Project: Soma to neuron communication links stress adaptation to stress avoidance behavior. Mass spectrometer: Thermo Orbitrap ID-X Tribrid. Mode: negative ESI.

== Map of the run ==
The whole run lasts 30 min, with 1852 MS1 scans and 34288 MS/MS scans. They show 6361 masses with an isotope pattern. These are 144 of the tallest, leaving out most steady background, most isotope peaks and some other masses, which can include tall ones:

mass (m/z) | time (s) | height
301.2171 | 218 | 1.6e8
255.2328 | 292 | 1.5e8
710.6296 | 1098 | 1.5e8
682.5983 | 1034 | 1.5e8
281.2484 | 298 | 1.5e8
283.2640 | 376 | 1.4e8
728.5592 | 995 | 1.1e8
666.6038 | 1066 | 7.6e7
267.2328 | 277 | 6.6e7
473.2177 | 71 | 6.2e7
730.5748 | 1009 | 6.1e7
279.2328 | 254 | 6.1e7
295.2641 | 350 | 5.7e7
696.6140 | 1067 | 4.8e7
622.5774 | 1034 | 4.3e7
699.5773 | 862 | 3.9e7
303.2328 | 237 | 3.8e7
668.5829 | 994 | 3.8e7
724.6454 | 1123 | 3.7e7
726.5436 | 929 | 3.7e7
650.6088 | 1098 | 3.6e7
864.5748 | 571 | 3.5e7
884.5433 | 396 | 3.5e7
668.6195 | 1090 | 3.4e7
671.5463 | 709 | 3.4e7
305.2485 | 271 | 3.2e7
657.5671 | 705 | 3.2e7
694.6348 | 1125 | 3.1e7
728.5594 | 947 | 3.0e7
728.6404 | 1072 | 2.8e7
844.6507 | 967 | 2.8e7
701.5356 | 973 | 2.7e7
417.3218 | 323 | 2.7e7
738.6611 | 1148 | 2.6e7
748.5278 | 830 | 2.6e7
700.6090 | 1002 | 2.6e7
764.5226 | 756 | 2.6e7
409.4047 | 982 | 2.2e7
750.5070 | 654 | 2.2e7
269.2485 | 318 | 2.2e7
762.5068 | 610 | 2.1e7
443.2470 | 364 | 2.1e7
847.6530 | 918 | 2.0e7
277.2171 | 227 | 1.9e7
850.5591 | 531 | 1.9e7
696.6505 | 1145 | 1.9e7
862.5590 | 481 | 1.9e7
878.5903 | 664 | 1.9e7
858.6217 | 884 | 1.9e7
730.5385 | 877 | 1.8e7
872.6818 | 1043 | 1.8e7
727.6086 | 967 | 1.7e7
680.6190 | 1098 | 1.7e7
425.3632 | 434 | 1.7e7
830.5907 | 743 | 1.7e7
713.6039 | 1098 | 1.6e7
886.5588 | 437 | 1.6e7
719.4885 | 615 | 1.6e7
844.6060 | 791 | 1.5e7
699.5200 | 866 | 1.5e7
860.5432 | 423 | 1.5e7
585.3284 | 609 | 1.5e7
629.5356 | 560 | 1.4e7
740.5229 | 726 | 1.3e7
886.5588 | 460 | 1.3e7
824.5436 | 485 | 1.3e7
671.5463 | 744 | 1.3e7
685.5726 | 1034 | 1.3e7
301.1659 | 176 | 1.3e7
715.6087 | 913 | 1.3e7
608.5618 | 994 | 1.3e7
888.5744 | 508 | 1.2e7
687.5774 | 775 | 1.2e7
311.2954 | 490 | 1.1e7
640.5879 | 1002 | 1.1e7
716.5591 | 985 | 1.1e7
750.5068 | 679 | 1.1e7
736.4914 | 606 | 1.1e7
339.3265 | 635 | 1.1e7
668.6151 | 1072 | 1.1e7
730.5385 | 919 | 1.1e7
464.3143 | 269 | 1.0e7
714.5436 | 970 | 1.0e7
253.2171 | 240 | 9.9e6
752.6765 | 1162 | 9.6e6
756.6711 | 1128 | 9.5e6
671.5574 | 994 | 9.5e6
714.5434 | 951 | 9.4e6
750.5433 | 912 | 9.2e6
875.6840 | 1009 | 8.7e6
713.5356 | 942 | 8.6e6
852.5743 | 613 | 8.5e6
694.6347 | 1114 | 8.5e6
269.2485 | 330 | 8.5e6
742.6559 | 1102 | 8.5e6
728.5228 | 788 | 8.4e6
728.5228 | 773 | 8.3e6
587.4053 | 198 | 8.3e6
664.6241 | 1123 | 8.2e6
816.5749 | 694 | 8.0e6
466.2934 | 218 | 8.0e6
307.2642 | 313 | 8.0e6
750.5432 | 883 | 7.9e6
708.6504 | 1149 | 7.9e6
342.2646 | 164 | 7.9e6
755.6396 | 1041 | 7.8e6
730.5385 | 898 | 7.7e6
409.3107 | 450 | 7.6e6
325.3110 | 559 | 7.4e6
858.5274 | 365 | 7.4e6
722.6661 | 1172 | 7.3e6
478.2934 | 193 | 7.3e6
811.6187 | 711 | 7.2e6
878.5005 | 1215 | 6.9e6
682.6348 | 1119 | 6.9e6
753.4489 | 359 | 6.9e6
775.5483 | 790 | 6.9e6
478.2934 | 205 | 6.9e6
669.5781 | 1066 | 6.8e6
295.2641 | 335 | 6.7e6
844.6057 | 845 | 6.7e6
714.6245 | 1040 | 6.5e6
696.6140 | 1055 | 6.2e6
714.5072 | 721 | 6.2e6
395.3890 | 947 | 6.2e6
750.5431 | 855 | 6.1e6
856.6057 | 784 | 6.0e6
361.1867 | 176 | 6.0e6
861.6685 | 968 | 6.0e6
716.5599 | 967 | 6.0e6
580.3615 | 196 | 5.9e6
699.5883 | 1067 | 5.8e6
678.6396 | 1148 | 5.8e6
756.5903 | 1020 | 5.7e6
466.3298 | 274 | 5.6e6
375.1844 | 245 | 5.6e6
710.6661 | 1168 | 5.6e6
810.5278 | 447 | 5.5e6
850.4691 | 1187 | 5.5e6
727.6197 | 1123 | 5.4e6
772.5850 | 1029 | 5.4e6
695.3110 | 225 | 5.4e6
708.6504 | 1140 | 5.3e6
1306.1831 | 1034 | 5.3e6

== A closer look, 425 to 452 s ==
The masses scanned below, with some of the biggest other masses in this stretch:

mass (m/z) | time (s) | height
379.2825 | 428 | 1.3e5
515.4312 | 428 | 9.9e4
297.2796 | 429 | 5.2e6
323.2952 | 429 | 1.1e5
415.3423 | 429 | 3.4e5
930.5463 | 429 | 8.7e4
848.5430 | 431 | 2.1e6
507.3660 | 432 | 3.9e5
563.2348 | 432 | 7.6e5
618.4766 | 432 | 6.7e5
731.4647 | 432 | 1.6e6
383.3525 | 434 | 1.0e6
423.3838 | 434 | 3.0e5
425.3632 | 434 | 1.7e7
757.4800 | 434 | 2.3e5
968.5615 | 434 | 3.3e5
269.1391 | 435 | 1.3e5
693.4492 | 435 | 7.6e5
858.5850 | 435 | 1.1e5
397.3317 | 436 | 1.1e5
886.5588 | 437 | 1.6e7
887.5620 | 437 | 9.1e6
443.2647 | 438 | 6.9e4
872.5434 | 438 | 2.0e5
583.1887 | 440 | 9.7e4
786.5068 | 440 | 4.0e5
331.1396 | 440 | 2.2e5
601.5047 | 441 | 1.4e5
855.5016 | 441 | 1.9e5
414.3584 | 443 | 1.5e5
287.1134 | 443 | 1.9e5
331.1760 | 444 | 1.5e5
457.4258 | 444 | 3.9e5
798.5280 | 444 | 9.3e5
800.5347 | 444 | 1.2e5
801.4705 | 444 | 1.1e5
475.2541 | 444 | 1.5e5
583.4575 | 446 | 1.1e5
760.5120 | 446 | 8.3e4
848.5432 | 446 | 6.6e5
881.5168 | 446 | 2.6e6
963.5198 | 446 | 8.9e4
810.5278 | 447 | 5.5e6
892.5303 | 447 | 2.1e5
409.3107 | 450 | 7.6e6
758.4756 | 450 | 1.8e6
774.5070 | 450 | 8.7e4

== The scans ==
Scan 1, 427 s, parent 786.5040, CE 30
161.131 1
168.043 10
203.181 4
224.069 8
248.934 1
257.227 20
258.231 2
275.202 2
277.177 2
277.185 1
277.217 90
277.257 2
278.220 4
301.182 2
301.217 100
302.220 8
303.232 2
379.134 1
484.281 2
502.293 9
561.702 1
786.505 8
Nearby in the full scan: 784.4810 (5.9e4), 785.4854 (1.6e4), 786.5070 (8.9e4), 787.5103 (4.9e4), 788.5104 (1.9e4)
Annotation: Ion C45H73NO8P-, likely [M-H]- of C45H74NO8P; structure open. Likely class: Glycerophospholipids.
Peak assignments: 786.505 C45H73NO8P- (precursor) | 502.293 C25H45NO7P- | 301.217 C20H29O2- | 277.217 C18H29O2- | 257.227 C19H29- | 224.069 C7H15NO5P- | 203.181 C15H23- | 168.043 C4H11NO4P-
Possible structures for C45H74NO8P [M-H]- (probability): CCC=CCC=CCC=CCC=CCC=CCCCC(=O)OC(COC(=O)CCCCC=CCC=CCC=CCCCCC)COP(=O)(O)OCCN(C)C: 0.18 | CCC=CCC=CCC=CCC=CCC=CCCCC(=O)OCC(COP(=O)(O)OCCN(C)C)OC(=O)CCCCCCCC=CCC=CCC=CCC: 0.17 | not listed: 0.65

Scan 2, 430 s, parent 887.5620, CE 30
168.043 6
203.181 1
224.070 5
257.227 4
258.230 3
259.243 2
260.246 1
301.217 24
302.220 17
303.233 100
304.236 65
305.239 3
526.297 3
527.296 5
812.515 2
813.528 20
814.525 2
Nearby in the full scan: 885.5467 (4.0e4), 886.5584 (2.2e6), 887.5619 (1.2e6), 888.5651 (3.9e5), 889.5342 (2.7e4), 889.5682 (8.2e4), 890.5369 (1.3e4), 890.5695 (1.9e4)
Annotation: Lipid PC 40:9 (C48H78NO8P, [M+CH3COO]-); chains and positions are not fixed. The selected precursor is its M+1 isotope peak.

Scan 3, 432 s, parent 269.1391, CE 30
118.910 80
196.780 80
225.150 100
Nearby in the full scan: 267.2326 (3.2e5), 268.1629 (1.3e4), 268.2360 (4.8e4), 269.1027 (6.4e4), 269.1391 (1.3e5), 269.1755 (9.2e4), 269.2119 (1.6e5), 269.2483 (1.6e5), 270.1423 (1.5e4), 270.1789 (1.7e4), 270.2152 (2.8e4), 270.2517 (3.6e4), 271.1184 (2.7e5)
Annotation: Best ion formula, uncertain: C14H21O5-. The spectrum may be mixed.

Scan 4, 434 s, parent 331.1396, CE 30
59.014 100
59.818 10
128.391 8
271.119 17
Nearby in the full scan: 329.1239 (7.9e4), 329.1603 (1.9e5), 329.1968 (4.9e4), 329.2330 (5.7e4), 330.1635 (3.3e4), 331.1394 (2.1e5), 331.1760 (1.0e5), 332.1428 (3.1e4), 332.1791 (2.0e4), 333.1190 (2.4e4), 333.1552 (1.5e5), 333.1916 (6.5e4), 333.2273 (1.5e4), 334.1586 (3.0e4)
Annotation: The ion is C15H23O8-.
Peak assignments: 271.119 C13H19O6- (C2H4O2 lost) | 59.014 C2H3O2-

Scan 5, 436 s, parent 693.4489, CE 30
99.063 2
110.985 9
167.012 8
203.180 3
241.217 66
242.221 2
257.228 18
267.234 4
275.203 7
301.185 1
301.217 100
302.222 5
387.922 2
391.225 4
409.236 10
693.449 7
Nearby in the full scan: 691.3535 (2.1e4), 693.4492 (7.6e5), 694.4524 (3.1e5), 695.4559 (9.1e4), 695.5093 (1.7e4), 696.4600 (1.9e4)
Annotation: Tentative: *OCC(COP(=O)(O)OC)O* with * = 2 chains, 35:5 in total (C39H67O8P, [M-H]-).
Peak assignments: 693.449 C39H66O8P- (precursor) | 409.236 C19H38O7P- | 301.217 C20H29O2- | 257.228 C19H29- | 241.217 C15H29O2- | 203.180 C15H23- | 167.012 C4H8O5P-

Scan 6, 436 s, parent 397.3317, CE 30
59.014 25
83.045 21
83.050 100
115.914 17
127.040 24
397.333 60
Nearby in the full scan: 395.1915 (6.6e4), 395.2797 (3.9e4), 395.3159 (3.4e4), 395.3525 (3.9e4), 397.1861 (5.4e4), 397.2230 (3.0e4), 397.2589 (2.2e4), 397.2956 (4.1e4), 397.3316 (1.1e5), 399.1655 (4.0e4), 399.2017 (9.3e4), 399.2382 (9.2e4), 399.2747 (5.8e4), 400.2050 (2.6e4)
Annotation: Ion C24H45O4-, likely [M-H]- of C24H46O4; structure open. Likely class: Fatty Acyls. The spectrum may be mixed.
Peak assignments: 397.333 C24H45O4- (precursor) | 127.040 C6H7O3- | 83.050 C5H7O- | 59.014 C2H3O2-
Possible structures for C24H46O4 [M-H]- (probability): 6-octadecoxy-6-oxohexanoic acid, CCCCCCCCCCCCCCCCCCOC(=O)CCCCC(=O)O: 0.18 | 6-(16-methylheptadecoxy)-6-oxohexanoic acid, CC(C)CCCCCCCCCCCCCCCOC(=O)CCCCC(=O)O: 0.07 | CC(CCC(COC(=O)CCCCC(=O)O)C(C)CC(C)(C)C)CC(C)(C)C: 0.07 | not listed: 0.68

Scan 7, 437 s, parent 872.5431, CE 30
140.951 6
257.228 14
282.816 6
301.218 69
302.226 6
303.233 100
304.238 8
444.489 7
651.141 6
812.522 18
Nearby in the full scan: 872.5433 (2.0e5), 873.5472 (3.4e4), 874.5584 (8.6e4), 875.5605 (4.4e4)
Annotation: Fragments are those of a phosphatidylcholine. Mass fits PC 20:4_20:5, C48H78NO8P, as [M+HCOO]-. Chain lengths come from the fragments; sn-positions and double-bond positions are open.
Peak assignments: 812.522 C47H75NO8P- (C2H4O2 lost) | 303.233 C20H31O2- | 257.228 C19H29-

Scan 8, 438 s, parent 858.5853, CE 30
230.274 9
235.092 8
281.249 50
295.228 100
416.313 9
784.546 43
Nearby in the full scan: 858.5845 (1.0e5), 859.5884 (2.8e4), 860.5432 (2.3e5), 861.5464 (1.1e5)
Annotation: Probably PC 36:3;O, C44H82NO9P, as [M+CH3COO]-.
Peak assignments: 295.228 C18H31O3- | 281.249 C18H33O2-

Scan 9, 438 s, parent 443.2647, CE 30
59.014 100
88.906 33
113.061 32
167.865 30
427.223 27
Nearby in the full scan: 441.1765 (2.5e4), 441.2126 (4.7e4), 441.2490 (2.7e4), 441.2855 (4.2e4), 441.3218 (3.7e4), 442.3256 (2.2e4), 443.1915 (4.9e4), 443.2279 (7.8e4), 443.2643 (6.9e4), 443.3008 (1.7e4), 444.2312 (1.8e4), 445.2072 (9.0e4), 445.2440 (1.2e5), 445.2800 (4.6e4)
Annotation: Best ion formula, uncertain: C23H39O8-. Another ion of the same compound would help confirm this. The spectrum may be mixed.
Peak assignments: 113.061 C6H9O2- | 59.014 C2H3O2-

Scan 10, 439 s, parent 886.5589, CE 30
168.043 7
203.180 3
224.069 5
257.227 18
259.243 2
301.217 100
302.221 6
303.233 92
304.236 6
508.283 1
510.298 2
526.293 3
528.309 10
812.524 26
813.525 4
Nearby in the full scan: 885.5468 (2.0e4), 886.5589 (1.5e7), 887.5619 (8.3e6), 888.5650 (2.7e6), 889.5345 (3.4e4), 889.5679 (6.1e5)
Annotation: The fragments point to phosphatidylcholine: PC 20:4_20:5, C48H78NO8P, [M+CH3COO]-. Double-bond positions are not determined.
Peak assignments: 812.524 C47H75NO8P- (C3H6O2 lost) | 528.309 C27H47NO7P- | 303.233 C20H31O2- | 301.217 C20H29O2- | 257.227 C19H29- | 224.069 C7H15NO5P- | 168.043 C4H11NO4P-

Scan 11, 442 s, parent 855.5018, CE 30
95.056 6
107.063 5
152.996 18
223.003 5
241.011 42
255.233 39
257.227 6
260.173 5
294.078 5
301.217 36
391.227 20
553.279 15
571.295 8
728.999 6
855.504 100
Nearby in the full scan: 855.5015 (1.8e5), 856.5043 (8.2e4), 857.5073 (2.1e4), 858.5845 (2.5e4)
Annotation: PI 16:0_20:5, C45H77O13P, [M-H]-; phosphatidylinositol by its class-specific fragments.
Peak assignments: 855.504 C45H76O13P- (precursor) | 553.279 C25H46O11P- | 391.227 C26H31O3- | 301.217 C20H29O2- | 257.227 C19H29- | 255.233 C16H31O2- | 241.011 C6H10O8P- | 152.996 C3H6O5P-

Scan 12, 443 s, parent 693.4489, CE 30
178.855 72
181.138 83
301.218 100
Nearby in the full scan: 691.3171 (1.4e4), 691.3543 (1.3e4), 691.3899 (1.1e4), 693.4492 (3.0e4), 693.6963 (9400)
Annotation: Probably PA 36:5, C39H67O8P, as [M-H]-.

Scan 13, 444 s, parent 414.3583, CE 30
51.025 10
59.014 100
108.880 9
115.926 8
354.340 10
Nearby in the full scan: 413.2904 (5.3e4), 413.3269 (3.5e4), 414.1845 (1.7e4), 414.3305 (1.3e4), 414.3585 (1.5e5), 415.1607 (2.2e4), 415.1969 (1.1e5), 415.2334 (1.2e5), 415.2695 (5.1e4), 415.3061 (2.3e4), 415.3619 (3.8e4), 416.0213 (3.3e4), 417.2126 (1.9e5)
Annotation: The ion is C24H48NO4-.
Peak assignments: 59.014 C2H3O2- | 51.025 C4H3-

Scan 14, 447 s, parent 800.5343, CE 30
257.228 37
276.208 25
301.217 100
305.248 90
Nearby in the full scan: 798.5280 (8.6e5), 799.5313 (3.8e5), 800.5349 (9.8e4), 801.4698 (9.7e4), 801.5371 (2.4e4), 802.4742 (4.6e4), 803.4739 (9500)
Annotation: Best ion formula, uncertain: C43H77NO10P-.

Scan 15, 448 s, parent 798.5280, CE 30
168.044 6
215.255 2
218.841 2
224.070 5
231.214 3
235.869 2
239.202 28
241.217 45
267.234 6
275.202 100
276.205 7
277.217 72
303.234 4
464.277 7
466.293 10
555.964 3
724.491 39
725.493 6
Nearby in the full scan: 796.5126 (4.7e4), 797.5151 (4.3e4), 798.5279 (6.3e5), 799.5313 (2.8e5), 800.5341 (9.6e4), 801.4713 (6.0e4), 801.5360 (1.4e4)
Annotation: phosphatidylcholine; PC 33:4; C41H74NO8P; [M+CH3COO]-. Sum composition; the individual chains are not resolved.
Peak assignments: 724.491 C40H71NO8P- (C3H6O2 lost) | 466.293 C22H45NO7P- | 464.277 C22H43NO7P- | 303.234 C20H31O2- | 277.217 C18H29O2- | 275.202 C18H27O2- | 267.234 C17H31O2- | 241.217 C15H29O2- | 239.202 C15H27O2- | 224.070 C7H15NO5P- | 168.044 C4H11NO4P-

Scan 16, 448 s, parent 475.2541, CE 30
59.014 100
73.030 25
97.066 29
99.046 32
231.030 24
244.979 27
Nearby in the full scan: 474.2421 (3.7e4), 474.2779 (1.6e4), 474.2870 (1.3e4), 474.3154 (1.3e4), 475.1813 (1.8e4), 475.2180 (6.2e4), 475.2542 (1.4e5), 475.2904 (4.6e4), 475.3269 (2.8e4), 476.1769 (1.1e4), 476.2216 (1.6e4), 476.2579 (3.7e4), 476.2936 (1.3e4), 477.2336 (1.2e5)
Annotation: The ion is C23H39O10-. This scan alone may not settle the call. The spectrum may be mixed.
Peak assignments: 231.030 C12H7O5- | 99.046 C5H7O2- | 97.066 C6H9O- | 73.030 C3H5O2- | 59.014 C2H3O2-

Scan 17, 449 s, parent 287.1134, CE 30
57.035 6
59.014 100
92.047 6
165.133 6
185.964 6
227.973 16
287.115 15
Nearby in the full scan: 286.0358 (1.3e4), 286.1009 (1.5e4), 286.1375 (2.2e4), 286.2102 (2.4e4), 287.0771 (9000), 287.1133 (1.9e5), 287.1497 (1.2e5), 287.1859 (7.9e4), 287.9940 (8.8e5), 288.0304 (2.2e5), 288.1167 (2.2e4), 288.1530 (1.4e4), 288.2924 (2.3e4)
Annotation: Best ion formula, uncertain: C13H19O7-. The spectrum may be mixed.
Peak assignments: 287.115 C13H19O7- (precursor) | 59.014 C2H3O2- | 57.035 C3H5O-

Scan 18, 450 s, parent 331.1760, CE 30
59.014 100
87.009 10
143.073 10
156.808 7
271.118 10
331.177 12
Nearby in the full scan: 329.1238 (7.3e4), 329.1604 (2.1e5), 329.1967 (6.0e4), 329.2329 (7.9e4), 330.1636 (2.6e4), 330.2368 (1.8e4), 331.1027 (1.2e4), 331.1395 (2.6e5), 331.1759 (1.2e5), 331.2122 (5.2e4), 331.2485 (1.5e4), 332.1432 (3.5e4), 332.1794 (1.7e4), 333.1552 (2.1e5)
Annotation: The ion is C16H27O7-. This scan alone may not settle the call. The spectrum may be mixed.
Peak assignments: 331.177 C16H27O7- (precursor) | 271.118 C13H19O6- (C3H8O lost) | 87.009 C3H3O3- | 59.014 C2H3O2-

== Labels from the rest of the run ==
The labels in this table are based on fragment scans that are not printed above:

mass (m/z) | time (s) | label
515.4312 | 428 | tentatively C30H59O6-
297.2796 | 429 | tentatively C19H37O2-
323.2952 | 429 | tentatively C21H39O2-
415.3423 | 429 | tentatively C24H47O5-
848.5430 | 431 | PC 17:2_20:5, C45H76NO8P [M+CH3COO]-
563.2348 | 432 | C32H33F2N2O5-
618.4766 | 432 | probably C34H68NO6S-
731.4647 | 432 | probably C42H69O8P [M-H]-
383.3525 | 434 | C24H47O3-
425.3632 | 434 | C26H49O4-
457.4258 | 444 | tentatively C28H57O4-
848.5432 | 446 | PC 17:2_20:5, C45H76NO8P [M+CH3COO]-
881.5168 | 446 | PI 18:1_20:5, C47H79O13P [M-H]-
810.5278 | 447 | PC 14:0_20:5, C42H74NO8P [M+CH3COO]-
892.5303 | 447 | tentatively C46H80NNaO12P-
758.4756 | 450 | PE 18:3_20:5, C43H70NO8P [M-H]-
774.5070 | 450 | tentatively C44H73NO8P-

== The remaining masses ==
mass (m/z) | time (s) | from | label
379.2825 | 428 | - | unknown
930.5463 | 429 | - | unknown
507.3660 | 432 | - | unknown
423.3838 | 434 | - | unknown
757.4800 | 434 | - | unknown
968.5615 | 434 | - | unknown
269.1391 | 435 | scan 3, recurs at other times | tentatively C14H21O5- (the spectrum may be mixed) (perhaps background, or a peak's tail)
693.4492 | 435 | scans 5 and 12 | likely PA 36:5, C39H67O8P [M-H]-
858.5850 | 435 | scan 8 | likely PC 36:3;O, C44H82NO9P [M+CH3COO]-
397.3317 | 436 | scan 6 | probably C24H46O4 [M-H]- (the spectrum may be mixed)
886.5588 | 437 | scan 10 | PC 20:4_20:5, C48H78NO8P [M+CH3COO]-
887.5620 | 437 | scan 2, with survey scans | probably an isotope peak of 886.5588
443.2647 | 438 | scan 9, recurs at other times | tentatively C23H39O8- (the spectrum may be mixed) (perhaps background, or a peak's tail)
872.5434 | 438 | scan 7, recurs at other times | PC 20:4_20:5, C48H78NO8P [M+HCOO]- (perhaps background, or a peak's tail)
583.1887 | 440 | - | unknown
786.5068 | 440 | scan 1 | probably C45H74NO8P [M-H]-
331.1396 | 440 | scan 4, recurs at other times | C15H23O8- (perhaps background, or a peak's tail)
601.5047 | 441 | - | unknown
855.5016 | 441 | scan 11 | PI 16:0_20:5, C45H77O13P [M-H]-
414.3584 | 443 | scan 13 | C24H48NO4-
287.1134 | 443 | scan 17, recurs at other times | tentatively C13H19O7- (the spectrum may be mixed) (perhaps background, or a peak's tail)
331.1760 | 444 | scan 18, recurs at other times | probably C16H27O7- (the spectrum may be mixed) (perhaps background, or a peak's tail)
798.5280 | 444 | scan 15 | PC 33:4, C41H74NO8P [M+CH3COO]-
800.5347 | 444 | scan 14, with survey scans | probably an isotope peak of 798.5280
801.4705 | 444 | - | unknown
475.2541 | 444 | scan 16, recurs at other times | probably C23H39O10- (the spectrum may be mixed) (perhaps background, or a peak's tail)
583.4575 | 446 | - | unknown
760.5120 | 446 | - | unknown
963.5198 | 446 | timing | probably [M-H+CH3COONa]- of the molecule that gives 881.5168 (PI 18:1_20:5)
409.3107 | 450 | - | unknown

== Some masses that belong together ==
- At 446 s, 2 masses probably come from one molecule, PI 18:1_20:5 (C47H79O13P): 881.5168 [M-H]- and 963.5198 [M-H+CH3COONa]-.